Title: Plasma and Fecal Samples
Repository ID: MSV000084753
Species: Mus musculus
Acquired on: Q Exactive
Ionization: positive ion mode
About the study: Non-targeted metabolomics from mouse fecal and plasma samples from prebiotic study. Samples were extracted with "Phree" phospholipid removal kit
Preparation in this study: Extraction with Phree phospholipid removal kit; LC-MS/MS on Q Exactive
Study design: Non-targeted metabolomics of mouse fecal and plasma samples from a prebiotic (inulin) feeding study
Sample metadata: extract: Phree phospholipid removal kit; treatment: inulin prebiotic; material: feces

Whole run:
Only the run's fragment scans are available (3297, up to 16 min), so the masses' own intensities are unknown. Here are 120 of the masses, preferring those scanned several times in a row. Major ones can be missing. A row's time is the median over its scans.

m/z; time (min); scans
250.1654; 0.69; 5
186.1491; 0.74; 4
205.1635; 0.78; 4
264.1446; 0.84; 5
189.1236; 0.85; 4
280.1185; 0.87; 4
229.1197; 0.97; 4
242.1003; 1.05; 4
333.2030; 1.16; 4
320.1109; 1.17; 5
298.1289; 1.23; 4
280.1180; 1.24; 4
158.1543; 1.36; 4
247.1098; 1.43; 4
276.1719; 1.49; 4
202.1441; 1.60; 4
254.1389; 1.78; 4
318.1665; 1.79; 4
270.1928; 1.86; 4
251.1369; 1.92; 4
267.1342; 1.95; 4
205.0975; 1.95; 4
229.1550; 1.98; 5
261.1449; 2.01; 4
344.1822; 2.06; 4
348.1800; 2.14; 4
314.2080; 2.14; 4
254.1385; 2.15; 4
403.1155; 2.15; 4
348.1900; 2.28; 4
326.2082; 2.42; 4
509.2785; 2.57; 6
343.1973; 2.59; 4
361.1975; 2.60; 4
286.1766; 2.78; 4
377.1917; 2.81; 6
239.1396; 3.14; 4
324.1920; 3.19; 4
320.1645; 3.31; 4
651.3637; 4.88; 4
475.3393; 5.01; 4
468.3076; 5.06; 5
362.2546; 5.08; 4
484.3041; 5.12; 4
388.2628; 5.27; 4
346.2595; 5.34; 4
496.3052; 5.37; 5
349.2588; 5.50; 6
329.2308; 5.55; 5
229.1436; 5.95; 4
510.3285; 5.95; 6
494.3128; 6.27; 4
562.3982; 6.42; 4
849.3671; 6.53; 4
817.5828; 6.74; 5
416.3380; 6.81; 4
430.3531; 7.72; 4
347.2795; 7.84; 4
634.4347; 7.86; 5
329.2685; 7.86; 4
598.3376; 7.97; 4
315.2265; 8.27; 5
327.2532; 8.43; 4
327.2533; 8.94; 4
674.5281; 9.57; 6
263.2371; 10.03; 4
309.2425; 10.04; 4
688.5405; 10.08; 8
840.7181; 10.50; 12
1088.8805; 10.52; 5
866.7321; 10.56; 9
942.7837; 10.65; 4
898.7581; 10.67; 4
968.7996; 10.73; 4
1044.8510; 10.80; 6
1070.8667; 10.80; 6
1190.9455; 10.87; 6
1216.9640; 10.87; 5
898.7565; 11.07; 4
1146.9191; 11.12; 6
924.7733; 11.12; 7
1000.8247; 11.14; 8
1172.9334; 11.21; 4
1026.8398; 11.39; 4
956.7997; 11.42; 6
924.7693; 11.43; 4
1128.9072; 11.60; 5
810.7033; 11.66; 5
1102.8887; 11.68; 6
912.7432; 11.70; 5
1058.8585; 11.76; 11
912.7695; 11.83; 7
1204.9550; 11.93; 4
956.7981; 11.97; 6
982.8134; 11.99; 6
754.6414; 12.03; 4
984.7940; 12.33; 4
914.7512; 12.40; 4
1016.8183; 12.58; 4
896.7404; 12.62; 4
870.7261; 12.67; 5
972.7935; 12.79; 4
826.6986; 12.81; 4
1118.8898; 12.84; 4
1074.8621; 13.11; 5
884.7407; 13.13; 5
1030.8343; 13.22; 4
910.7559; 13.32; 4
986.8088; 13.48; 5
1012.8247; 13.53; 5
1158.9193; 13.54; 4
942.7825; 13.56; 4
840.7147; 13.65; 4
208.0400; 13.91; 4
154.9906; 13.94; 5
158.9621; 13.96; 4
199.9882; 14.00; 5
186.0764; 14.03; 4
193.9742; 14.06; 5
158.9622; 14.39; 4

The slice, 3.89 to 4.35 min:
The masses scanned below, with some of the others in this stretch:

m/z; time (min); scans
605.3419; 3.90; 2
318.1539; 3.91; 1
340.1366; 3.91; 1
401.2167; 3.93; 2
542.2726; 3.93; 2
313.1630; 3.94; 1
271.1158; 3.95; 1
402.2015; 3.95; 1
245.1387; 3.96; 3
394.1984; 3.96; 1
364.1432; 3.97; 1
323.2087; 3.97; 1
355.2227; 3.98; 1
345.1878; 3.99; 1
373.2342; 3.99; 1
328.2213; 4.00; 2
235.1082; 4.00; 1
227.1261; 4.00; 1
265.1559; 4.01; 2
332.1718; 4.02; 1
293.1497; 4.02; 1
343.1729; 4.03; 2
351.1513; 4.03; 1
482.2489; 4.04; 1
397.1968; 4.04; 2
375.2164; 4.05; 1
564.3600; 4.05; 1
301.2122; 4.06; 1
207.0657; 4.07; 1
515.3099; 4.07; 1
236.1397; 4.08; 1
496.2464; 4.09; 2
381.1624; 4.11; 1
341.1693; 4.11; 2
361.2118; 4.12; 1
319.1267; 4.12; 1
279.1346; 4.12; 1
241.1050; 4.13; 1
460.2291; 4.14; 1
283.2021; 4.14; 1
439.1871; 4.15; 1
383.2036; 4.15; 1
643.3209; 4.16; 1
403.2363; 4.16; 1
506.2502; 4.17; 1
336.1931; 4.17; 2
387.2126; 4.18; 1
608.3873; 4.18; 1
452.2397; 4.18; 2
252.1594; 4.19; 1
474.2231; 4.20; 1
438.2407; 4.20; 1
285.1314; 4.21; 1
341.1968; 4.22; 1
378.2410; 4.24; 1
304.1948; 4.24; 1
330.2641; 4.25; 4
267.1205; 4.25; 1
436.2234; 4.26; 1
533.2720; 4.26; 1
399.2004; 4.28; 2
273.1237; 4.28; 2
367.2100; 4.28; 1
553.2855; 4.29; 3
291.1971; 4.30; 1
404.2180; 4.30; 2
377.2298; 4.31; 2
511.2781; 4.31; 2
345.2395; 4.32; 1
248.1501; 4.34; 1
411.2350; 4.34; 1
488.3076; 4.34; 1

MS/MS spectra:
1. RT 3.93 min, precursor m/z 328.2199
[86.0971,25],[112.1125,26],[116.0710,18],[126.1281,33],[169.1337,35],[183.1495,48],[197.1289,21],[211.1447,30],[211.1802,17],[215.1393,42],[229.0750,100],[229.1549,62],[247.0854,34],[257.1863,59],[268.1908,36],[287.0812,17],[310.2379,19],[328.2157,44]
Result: Low-mass fragments fit 126.1281 C8H16N+, 116.0710 C5H10NO2+, 112.1125 C7H14N+, 86.0971 C5H12N+.

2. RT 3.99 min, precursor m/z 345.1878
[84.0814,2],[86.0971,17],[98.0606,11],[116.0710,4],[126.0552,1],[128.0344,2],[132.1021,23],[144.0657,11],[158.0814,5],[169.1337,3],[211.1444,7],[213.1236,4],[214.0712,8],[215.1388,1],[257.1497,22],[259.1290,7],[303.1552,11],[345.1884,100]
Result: Low-mass fragments fit 144.0657 C6H10NO3+, 128.0344 C5H6NO3+, 116.0710 C5H10NO2+, 98.0606 C5H8NO+, 86.0971 C5H12N+, 84.0814 C5H10N+.

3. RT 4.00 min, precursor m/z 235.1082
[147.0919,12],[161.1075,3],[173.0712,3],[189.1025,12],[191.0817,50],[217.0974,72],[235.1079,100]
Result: Tentatively 4-(2-hydroxyethyl)-6,7-dimethyl-1H-quinoxaline-2,3-dione, Cc1cc2[nH]c(=O)c(=O)n(CCO)c2cc1C (C12H14N2O3, [M+H]+).
Annotated peaks:
- m/z 235.1079 precursor
- m/z 217.0974 C12H13N2O2+
- m/z 191.0817 C10H11N2O2+
- m/z 189.1025 C11H13N2O+
- m/z 173.0712 C10H9N2O+
- m/z 161.1075 C10H13N2+
- m/z 147.0919 C9H11N2+
Candidates for C12H14N2O3 [M+H]+, with the chance of each:
- 4-(2-hydroxyethyl)-6,7-dimethyl-1H-quinoxaline-2,3-dione, Cc1cc2[nH]c(=O)c(=O)n(CCO)c2cc1C (56%)
- other (44%)

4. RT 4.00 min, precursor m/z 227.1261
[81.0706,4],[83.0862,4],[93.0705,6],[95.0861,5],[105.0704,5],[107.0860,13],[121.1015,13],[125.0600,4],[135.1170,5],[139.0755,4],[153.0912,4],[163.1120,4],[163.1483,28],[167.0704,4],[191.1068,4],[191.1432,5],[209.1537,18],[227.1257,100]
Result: Best ion formula, uncertain: C10H20NaO4+. This spectrum alone may not be enough to confirm it.
Annotated peaks:
- m/z 227.1257 precursor
- m/z 153.0912 C9H13O2+
- m/z 139.0755 C8H11O2+
- m/z 135.1170 C10H15+
- m/z 125.0600 C7H9O2+
- m/z 121.1015 C9H13+
- m/z 107.0860 C8H11+
- m/z 105.0704 C8H9+
- m/z 95.0861 C7H11+
- m/z 93.0705 C7H9+
- m/z 83.0862 C6H11+
- m/z 81.0706 C6H9+

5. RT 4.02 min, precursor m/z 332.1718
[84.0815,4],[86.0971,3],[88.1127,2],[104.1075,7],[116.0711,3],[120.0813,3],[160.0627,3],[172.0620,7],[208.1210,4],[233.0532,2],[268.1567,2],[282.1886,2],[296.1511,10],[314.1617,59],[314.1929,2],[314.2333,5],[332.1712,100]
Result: Mass differences fit H2O to 314.1617, 2 H2O to 296.1511. Low-mass fragments fit 104.1075 C5H14NO+, 86.0971 C5H12N+, 84.0815 C5H10N+. Tentative formulas, best first: C15H26NO7+ 0.42.

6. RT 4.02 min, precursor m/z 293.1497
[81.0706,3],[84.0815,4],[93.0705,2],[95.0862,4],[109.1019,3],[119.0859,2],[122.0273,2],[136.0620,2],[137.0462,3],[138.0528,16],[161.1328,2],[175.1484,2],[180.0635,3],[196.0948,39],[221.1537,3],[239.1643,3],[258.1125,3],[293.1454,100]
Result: Low-mass fragments fit 161.1328 C12H17+, 119.0859 C9H11+, 109.1019 C8H13+, 95.0862 C7H11+, 93.0705 C7H9+, 84.0815 C5H10N+, 81.0706 C6H9+.

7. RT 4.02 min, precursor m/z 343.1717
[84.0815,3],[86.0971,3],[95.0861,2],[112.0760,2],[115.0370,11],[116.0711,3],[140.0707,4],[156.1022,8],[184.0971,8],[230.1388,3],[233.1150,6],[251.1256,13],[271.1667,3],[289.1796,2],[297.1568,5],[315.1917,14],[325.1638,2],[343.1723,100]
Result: Low-mass fragments fit 116.0711 C5H10NO2+, 112.0760 C6H10NO+, 95.0861 C7H11+, 86.0971 C5H12N+, 84.0815 C5H10N+.

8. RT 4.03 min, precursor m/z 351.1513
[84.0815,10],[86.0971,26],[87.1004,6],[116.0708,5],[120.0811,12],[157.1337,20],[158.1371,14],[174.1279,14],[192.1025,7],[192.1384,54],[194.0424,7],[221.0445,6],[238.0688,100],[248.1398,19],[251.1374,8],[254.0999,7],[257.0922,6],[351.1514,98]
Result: Likely formula C15H24N2O6 ([M+Na]+, ion C15H24N2NaO6+).
Annotated peaks:
- m/z 351.1514 precursor
- m/z 254.0999 C10H17NNaO5+
- m/z 251.1374 C11H20N2NaO3+
- m/z 238.0688 C9H13NNaO5+
- m/z 194.0424 C7H9NNaO4+
- m/z 192.1384 C12H18NO+
- m/z 192.1025 C11H14NO2+
- m/z 174.1279 C12H16N+
- m/z 157.1337 C8H17N2O+
- m/z 120.0811 C8H10N+
- m/z 116.0708 C5H10NO2+
- m/z 86.0971 C5H12N+
- m/z 84.0815 C5H10N+

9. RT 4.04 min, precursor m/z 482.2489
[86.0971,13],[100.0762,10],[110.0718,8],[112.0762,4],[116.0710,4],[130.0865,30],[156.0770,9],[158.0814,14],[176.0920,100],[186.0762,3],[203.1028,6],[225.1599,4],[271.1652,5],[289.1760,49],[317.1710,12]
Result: Low-mass fragments fit 156.0770 C6H10N3O2+, 100.0762 C5H10NO+, 86.0971 C5H12N+. Tentative formulas, best first: C23H36N3O8+ 0.09.

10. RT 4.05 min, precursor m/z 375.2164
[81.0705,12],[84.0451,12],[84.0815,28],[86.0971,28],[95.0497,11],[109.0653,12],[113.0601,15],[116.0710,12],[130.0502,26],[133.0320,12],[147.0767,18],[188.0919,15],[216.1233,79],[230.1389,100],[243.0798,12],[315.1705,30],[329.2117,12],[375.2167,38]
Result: Mass differences fit CH2O2 to 329.2117. Low-mass fragments fit 147.0767 C5H11N2O3+, 130.0502 C5H8NO3+, 116.0710 C5H10NO2+, 113.0601 C6H9O2+, 109.0653 C7H9O+, 95.0497 C6H7O+, 86.0971 C5H12N+, 84.0815 C5H10N+, 84.0451 C4H6NO+, 81.0705 C6H9+.

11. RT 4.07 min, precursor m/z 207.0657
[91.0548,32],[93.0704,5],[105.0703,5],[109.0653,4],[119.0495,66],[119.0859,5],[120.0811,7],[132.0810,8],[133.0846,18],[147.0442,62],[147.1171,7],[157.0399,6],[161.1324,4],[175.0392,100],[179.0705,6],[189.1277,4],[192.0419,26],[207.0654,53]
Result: The ion is C11H11O4+. Class: Cinnamic acids and derivatives.
Annotated peaks:
- m/z 207.0654 precursor
- m/z 192.0419 C10H8O4+•
- m/z 179.0705 C10H11O3+
- m/z 175.0392 C10H7O3+
- m/z 147.0442 C9H7O2+
- m/z 119.0859 C9H11+
- m/z 119.0495 C8H7O+
- m/z 109.0653 C7H9O+
- m/z 105.0703 C8H9+
- m/z 93.0704 C7H9+
- m/z 91.0548 C7H7+

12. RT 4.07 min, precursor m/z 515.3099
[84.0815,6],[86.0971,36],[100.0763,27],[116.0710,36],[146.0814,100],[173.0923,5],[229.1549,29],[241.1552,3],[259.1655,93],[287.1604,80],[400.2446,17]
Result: Low-mass fragments fit 146.0814 C6H12NO3+, 116.0710 C5H10NO2+, 100.0763 C5H10NO+, 86.0971 C5H12N+, 84.0815 C5H10N+.

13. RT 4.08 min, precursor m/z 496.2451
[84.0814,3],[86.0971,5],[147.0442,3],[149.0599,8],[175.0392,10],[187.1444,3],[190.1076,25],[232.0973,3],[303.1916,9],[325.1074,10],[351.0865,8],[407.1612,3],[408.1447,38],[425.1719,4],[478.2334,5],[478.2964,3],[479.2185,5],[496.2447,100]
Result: Likely formula C27H33N3O6 ([M+H]+, ion C27H34N3O6+). A better scan would help confirm this.
Annotated peaks:
- m/z 496.2447 precursor
- m/z 479.2185 C27H31N2O6+
- m/z 478.2334 C27H32N3O5+
- m/z 425.1719 C23H25N2O6+
- m/z 408.1447 C23H22NO6+
- m/z 407.1612 C23H23N2O5+
- m/z 351.0865 C20H15O6+
- m/z 325.1074 C19H17O5+
- m/z 303.1916 C14H27N2O5+
- m/z 232.0973 C13H14NO3+
- m/z 190.1076 C8H16NO4+
- m/z 187.1444 C9H19N2O2+
- m/z 175.0392 C10H7O3+
- m/z 149.0599 C9H9O2+
- m/z 147.0442 C9H7O2+
- m/z 86.0971 C5H12N+
- m/z 84.0814 C5H10N+
Candidates for C27H33N3O6 [M+H]+, with the chance of each:
- COc1ccc2cc1Oc1cc(cc(OC)c1O)C=CC(=O)NCCCCNCCCNC(=O)C=C2 (6%)
- COc1cc2ccc1Oc1cc(cc(OC)c1O)C=CC(=O)NCCCCNCCCNC(=O)C=C2 (in silico) (4%)
- COc1c2ccc(c1OC)Oc1cc(ccc1O)C=CC(=O)NCCCNCCCCNC(=O)C=C2 (3%)
- other (87%)

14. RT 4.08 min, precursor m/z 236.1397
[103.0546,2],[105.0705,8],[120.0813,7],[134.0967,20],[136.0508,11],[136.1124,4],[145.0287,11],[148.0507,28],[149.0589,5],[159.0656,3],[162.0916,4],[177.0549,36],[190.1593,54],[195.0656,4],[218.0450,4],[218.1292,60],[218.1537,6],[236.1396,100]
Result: [M+H]+ of C12H17N3O2; probably 3,N4-Hydroxy-epoxyoctenal-cytosine, CCCCCC(O)c1cnc2cc[nH]c(=O)n12 or a near isomer.
Annotated peaks:
- m/z 236.1396 precursor
- m/z 218.1292 C12H16N3O+
- m/z 162.0916 C10H12NO+
- m/z 148.0507 C7H6N3O+
- m/z 136.1124 C9H14N+
- m/z 136.0508 C6H6N3O+
- m/z 134.0967 C9H12N+
- m/z 120.0813 C8H10N+
- m/z 105.0705 C8H9+
- m/z 103.0546 C8H7+
Candidates for C12H17N3O2 [M+H]+, with the chance of each:
- 3,N4-Hydroxy-epoxyoctenal-cytosine, CCCCCC(O)c1cnc2cc[nH]c(=O)n12 (25%)
- other (75%)

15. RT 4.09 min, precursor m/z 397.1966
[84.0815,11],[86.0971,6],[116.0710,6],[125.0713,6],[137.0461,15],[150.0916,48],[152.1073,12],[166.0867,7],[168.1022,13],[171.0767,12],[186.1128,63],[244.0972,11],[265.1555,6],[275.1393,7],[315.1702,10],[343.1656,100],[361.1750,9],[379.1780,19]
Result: Likely formula C19H28N2O7 ([M+H]+, ion C19H29N2O7+).
Annotated peaks:
- m/z 361.1750 C19H25N2O5+
- m/z 343.1656 C19H23N2O4+
- m/z 315.1702 C18H23N2O3+
- m/z 275.1393 C15H19N2O3+
- m/z 265.1555 C14H21N2O3+
- m/z 186.1128 C9H16NO3+
- m/z 171.0767 C7H11N2O3+
- m/z 168.1022 C9H14NO2+
- m/z 166.0867 C9H12NO2+
- m/z 152.1073 C9H14NO+
- m/z 150.0916 C9H12NO+
- m/z 125.0713 C6H9N2O+
- m/z 116.0710 C5H10NO2+
- m/z 86.0971 C5H12N+
- m/z 84.0815 C5H10N+

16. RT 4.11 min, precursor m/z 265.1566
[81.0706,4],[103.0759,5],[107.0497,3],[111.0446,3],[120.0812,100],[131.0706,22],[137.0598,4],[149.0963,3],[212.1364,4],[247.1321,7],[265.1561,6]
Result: Best ion formula, uncertain: C14H21N2O3+. A better scan would help confirm this.
Annotated peaks:
- m/z 265.1561 precursor
- m/z 131.0706 C6H11O3+
- m/z 120.0812 C8H10N+
- m/z 103.0759 C5H11O2+

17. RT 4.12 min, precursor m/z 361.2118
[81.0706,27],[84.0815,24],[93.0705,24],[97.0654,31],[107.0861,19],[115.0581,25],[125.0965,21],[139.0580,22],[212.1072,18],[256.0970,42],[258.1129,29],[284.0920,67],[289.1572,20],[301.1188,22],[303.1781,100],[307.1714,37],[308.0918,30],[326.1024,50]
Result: Low-mass fragments fit 125.0965 C8H13O+, 107.0861 C8H11+, 97.0654 C6H9O+, 93.0705 C7H9+, 84.0815 C5H10N+, 81.0706 C6H9+.

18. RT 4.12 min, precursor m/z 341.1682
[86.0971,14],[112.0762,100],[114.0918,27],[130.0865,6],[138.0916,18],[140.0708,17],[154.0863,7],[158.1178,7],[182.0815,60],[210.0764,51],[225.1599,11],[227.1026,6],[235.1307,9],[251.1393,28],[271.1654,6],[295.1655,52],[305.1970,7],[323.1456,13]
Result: Best ion formula, uncertain: C16H25N2O6+.
Annotated peaks:
- m/z 295.1655 C15H23N2O4+
- m/z 271.1654 C13H23N2O4+
- m/z 251.1393 C13H19N2O3+
- m/z 235.1307 C9H19N2O5+
- m/z 227.1026 C10H15N2O4+
- m/z 225.1599 C12H21N2O2+
- m/z 210.0764 C10H12NO4+
- m/z 182.0815 C9H12NO3+
- m/z 158.1178 C8H16NO2+
- m/z 154.0863 C8H12NO2+
- m/z 140.0708 C7H10NO2+
- m/z 138.0916 C8H12NO+
- m/z 130.0865 C6H12NO2+
- m/z 114.0918 C6H12NO+
- m/z 112.0762 C6H10NO+
- m/z 86.0971 C5H12N+

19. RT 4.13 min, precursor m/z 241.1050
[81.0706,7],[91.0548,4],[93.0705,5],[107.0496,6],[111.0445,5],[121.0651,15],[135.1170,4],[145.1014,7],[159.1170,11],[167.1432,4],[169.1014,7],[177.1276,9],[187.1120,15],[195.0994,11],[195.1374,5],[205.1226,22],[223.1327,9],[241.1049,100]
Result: Best ion formula, uncertain: C10H18NaO5+. This ion alone may not settle the call.

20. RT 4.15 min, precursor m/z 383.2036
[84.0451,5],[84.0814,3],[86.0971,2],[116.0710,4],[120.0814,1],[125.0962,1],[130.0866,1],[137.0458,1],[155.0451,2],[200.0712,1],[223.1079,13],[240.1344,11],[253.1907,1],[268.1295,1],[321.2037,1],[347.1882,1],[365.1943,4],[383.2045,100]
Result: Mass differences fit H2O to 365.1943. Low-mass fragments fit 155.0451 C6H7N2O3+, 116.0710 C5H10NO2+, 86.0971 C5H12N+, 84.0814 C5H10N+, 84.0451 C4H6NO+. Tentative formulas, best first: C16H27N6O5+ 0.37.

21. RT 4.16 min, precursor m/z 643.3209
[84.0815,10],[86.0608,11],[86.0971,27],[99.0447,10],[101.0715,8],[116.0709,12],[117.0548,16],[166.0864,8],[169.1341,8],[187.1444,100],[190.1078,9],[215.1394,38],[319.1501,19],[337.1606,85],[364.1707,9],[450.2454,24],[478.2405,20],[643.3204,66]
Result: Low-mass fragments fit 169.1341 C9H17N2O+, 117.0548 C5H9O3+, 116.0709 C5H10NO2+, 101.0715 C4H9N2O+, 99.0447 C5H7O2+, 86.0971 C5H12N+, 86.0608 C4H8NO+, 84.0815 C5H10N+. Tentative formulas, best first: C34H47N2O10+ 0.10.

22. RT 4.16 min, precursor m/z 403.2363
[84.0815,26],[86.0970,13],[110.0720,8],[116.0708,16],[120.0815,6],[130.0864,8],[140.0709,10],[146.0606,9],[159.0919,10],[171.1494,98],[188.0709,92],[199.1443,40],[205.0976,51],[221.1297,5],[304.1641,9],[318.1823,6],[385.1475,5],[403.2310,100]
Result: Low-mass fragments fit 159.0919 C10H11N2+, 120.0815 C8H10N+, 116.0708 C5H10NO2+, 86.0970 C5H12N+, 84.0815 C5H10N+.

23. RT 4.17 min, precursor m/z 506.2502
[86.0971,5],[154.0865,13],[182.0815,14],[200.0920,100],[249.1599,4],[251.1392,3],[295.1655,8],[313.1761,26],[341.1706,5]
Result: Likely formula C25H35N3O8 ([M+H]+, ion C25H36N3O8+).
Annotated peaks:
- m/z 341.1706 C16H25N2O6+
- m/z 313.1761 C15H25N2O5+
- m/z 295.1655 C15H23N2O4+
- m/z 200.0920 C9H14NO4+
- m/z 182.0815 C9H12NO3+
- m/z 154.0865 C8H12NO2+
- m/z 86.0971 C5H12N+

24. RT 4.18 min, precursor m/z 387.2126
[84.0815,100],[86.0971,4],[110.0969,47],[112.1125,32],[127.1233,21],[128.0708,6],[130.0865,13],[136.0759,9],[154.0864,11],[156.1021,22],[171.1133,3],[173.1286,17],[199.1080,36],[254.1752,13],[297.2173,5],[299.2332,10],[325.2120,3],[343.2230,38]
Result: Mass differences fit CO2 to 343.2230. Low-mass fragments fit 127.1233 C7H15N2+, 112.1125 C7H14N+, 110.0969 C7H12N+, 84.0815 C5H10N+. Tentative formulas, best first: C18H31N2O7+ 0.42.

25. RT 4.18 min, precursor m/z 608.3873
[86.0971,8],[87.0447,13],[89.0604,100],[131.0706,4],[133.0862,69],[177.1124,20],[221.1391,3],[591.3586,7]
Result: The ion is C26H58NO14+.
Annotated peaks:
- m/z 591.3586 C26H55O14+
- m/z 177.1124 C8H17O4+
- m/z 133.0862 C6H13O3+
- m/z 131.0706 C6H11O3+
- m/z 89.0604 C4H9O2+
- m/z 87.0447 C4H7O2+

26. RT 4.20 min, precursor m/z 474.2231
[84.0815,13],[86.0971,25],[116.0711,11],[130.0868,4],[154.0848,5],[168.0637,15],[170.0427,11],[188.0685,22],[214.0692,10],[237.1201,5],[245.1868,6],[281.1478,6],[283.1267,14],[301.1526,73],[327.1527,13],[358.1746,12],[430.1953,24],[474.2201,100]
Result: Likely formula C22H33N3O7 ([M+Na]+, ion C22H33N3NaO7+).
Annotated peaks:
- m/z 474.2201 precursor
- m/z 430.1953 C20H29N3NaO6+
- m/z 358.1746 C17H25N3NaO4+
- m/z 327.1527 C13H24N2NaO6+
- m/z 301.1526 C15H22N2NaO3+
- m/z 283.1267 C11H20N2NaO5+
- m/z 281.1478 C12H22N2NaO4+
- m/z 214.0692 C7H13NNaO5+
- m/z 188.0685 C9H11NNaO2+
- m/z 170.0427 C5H9NNaO4+
- m/z 168.0637 C6H11NNaO3+
- m/z 154.0848 C6H13NNaO2+
- m/z 130.0868 C6H12NO2+
- m/z 116.0711 C5H10NO2+
- m/z 86.0971 C5H12N+
- m/z 84.0815 C5H10N+
Candidates for C22H33N3O7 [M+Na]+, with the chance of each:
- CC(C)CC(NC(=O)C(NC(=O)C(C)O)C(C)O)C(=O)NC(Cc1ccccc1)C(=O)O (in silico) (9%)
- CCC(C)C(NC(=O)C(NC(=O)C(C)O)C(C)O)C(=O)NC(Cc1ccccc1)C(=O)O (in silico) (4%)
- other (87%)

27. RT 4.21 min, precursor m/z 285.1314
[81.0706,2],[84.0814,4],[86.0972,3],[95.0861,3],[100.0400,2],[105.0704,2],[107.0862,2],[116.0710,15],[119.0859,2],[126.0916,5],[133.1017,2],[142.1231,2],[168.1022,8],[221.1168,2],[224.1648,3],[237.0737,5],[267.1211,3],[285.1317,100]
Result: Mass differences fit H2O to 267.1211, CH2O2 + H2O to 221.1168. Low-mass fragments fit 142.1231 C8H16NO+, 133.1017 C10H13+, 119.0859 C9H11+, 116.0710 C5H10NO2+, 107.0862 C8H11+, 105.0704 C8H9+, 100.0400 C4H6NO2+, 95.0861 C7H11+, 86.0972 C5H12N+, 84.0814 C5H10N+, 81.0706 C6H9+.

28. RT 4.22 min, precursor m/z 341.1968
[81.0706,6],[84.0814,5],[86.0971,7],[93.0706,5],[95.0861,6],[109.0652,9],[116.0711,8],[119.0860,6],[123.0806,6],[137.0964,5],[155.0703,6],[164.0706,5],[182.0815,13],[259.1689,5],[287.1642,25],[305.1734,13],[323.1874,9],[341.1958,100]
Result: Mass differences fit H2O to 323.1874, 3 H2O to 287.1642. Low-mass fragments fit 119.0860 C9H11+, 116.0711 C5H10NO2+, 109.0652 C7H9O+, 95.0861 C7H11+, 93.0706 C7H9+, 86.0971 C5H12N+, 84.0814 C5H10N+, 81.0706 C6H9+.

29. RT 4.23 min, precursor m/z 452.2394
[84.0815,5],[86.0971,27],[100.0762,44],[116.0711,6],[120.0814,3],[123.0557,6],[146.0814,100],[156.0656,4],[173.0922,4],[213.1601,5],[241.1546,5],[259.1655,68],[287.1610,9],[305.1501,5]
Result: Comes out with scan 26, and together they fit one molecule, C22H33N3O7, as [M+Na]+ there and [M+H]+ here. That would make the ion C22H34N3O7+.
Annotated peaks:
- m/z 305.1501 C16H21N2O4+
- m/z 287.1610 C13H23N2O5+
- m/z 259.1655 C12H23N2O4+
- m/z 241.1546 C12H21N2O3+
- m/z 213.1601 C11H21N2O2+
- m/z 156.0656 C7H10NO3+
- m/z 146.0814 C6H12NO3+
- m/z 123.0557 C6H7N2O+
- m/z 116.0711 C5H10NO2+
- m/z 100.0762 C5H10NO+
- m/z 86.0971 C5H12N+
- m/z 84.0815 C5H10N+

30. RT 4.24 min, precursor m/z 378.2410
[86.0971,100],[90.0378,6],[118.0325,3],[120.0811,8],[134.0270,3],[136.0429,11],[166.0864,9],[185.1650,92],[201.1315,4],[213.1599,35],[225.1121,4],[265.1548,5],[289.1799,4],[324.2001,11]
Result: Likely formula C20H31N3O4 ([M+H]+, ion C20H32N3O4+). A better scan would help confirm this.
Annotated peaks:
- m/z 265.1548 C14H21N2O3+
- m/z 225.1121 C12H17O4+
- m/z 213.1599 C11H21N2O2+
- m/z 185.1650 C10H21N2O+
- m/z 166.0864 C9H12NO2+
- m/z 120.0811 C8H10N+
- m/z 86.0971 C5H12N+
Candidates for C20H31N3O4 [M+H]+, with the chance of each:
- Ile-Val-Phe, CCC(C)C(N)C(=O)NC(C(=O)NC(Cc1ccccc1)C(=O)O)C(C)C (9%)
- Leu-Val-Phe, CC(C)CC(N)C(=O)NC(C(=O)NC(Cc1ccccc1)C(=O)O)C(C)C (7%)
- Val-Leu-Phe, CC(C)CC(NC(=O)C(N)C(C)C)C(=O)NC(Cc1ccccc1)C(=O)O (5%)
- Val-Ile-Phe, CCC(C)C(NC(=O)C(N)C(C)C)C(=O)NC(Cc1ccccc1)C(=O)O (4%)
- other (75%)

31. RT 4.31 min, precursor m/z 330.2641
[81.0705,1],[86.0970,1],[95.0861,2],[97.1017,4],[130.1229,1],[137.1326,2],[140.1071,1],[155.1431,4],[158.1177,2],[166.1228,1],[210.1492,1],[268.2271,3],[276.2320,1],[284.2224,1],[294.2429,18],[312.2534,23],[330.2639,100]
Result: Likely formula C18H35NO4 ([M+H]+, ion C18H36NO4+).
Annotated peaks:
- m/z 330.2639 precursor
- m/z 312.2534 C18H34NO3+
- m/z 294.2429 C18H32NO2+
- m/z 276.2320 C18H30NO+
- m/z 268.2271 C16H30NO2+
- m/z 158.1177 C8H16NO2+
- m/z 155.1431 C10H19O+
- m/z 140.1071 C8H14NO+
- m/z 137.1326 C10H17+
- m/z 97.1017 C7H13+
- m/z 95.0861 C7H11+
- m/z 81.0705 C6H9+

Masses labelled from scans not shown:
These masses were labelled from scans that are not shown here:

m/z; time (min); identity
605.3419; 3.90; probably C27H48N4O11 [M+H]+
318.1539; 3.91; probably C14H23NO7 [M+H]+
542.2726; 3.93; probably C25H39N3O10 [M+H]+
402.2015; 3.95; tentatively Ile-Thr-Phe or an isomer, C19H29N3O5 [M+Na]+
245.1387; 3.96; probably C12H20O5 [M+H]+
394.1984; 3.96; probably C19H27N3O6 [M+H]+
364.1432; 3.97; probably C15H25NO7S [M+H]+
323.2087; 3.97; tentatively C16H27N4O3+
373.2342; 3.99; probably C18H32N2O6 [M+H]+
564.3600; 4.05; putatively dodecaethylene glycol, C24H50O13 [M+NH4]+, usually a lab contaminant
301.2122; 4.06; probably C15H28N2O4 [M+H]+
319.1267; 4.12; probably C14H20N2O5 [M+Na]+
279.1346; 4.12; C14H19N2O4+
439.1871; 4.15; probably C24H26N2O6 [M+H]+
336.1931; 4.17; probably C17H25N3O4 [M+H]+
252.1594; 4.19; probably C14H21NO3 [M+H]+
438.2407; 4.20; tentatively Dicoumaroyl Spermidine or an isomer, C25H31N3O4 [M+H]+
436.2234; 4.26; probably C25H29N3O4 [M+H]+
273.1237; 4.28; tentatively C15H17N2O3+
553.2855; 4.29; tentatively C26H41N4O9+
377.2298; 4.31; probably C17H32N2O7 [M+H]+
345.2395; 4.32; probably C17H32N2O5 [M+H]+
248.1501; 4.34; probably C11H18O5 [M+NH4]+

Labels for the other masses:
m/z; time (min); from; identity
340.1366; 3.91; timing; probably [M+Na]+ of the molecule that gives 318.1539 (C14H23NO7)
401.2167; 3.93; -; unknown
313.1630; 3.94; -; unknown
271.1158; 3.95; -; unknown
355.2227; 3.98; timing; probably [M+H-H2O]+ of the molecule that gives 373.2342 (C18H32N2O6)
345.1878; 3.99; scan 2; unknown
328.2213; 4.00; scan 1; unknown
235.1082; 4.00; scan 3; tentatively 4-(2-hydroxyethyl)-6,7-dimethyl-1H-quinoxaline-2,3-dione, C12H14N2O3 [M+H]+
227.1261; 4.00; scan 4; tentatively C10H20NaO4+
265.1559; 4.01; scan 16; tentatively C14H21N2O3+
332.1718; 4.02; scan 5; unknown
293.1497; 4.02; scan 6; unknown
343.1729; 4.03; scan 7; unknown
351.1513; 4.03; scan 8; probably C15H24N2O6 [M+Na]+
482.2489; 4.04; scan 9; unknown
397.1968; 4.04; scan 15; probably C19H28N2O7 [M+H]+
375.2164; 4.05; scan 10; unknown
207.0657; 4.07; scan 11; C11H11O4+
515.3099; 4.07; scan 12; unknown
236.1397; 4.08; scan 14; likely 3,N4-Hydroxy-epoxyoctenal-cytosine or an isomer, C12H17N3O2 [M+H]+
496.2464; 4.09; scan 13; probably C27H33N3O6 [M+H]+
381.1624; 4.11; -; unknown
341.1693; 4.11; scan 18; tentatively C16H25N2O6+
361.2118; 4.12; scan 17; unknown
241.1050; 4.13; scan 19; tentatively C10H18NaO5+
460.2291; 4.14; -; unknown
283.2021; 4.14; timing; probably [M+H-H2O]+ of the molecule that gives 301.2122 (C15H28N2O4)
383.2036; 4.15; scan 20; unknown
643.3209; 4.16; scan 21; unknown
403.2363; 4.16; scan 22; unknown
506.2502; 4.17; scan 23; probably C25H35N3O8 [M+H]+
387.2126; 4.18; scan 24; unknown
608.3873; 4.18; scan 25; C26H58NO14+
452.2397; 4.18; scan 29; probably C22H33N3O7 [M+H]+
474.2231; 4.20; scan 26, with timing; probably [M+Na]+ of the molecule that gives 452.2397 (C22H33N3O7)
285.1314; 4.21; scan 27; unknown
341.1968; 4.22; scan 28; unknown
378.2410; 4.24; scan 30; probably C20H31N3O4 [M+H]+
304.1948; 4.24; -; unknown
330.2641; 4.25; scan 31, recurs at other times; probably C18H35NO4 [M+H]+ (perhaps background, or a peak's tail)
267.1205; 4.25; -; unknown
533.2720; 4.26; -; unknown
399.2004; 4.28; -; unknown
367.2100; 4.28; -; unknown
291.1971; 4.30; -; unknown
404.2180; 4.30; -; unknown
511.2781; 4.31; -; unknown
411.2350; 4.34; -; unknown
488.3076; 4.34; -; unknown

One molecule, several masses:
- At 3.91 min, 2 masses probably come from one molecule, C14H23NO7: 318.1539 [M+H]+ and 340.1366 [M+Na]+.
- At 3.99 min, 2 masses probably come from one molecule, C18H32N2O6: 373.2342 [M+H]+ and 355.2227 [M+H-H2O]+.
- At 4.06 min, 2 masses probably come from one molecule, C15H28N2O4: 301.2122 [M+H]+ and 283.2021 [M+H-H2O]+.
- At 4.18 min, 2 masses probably come from one molecule, C22H33N3O7: 452.2397 [M+H]+ and 474.2231 [M+Na]+.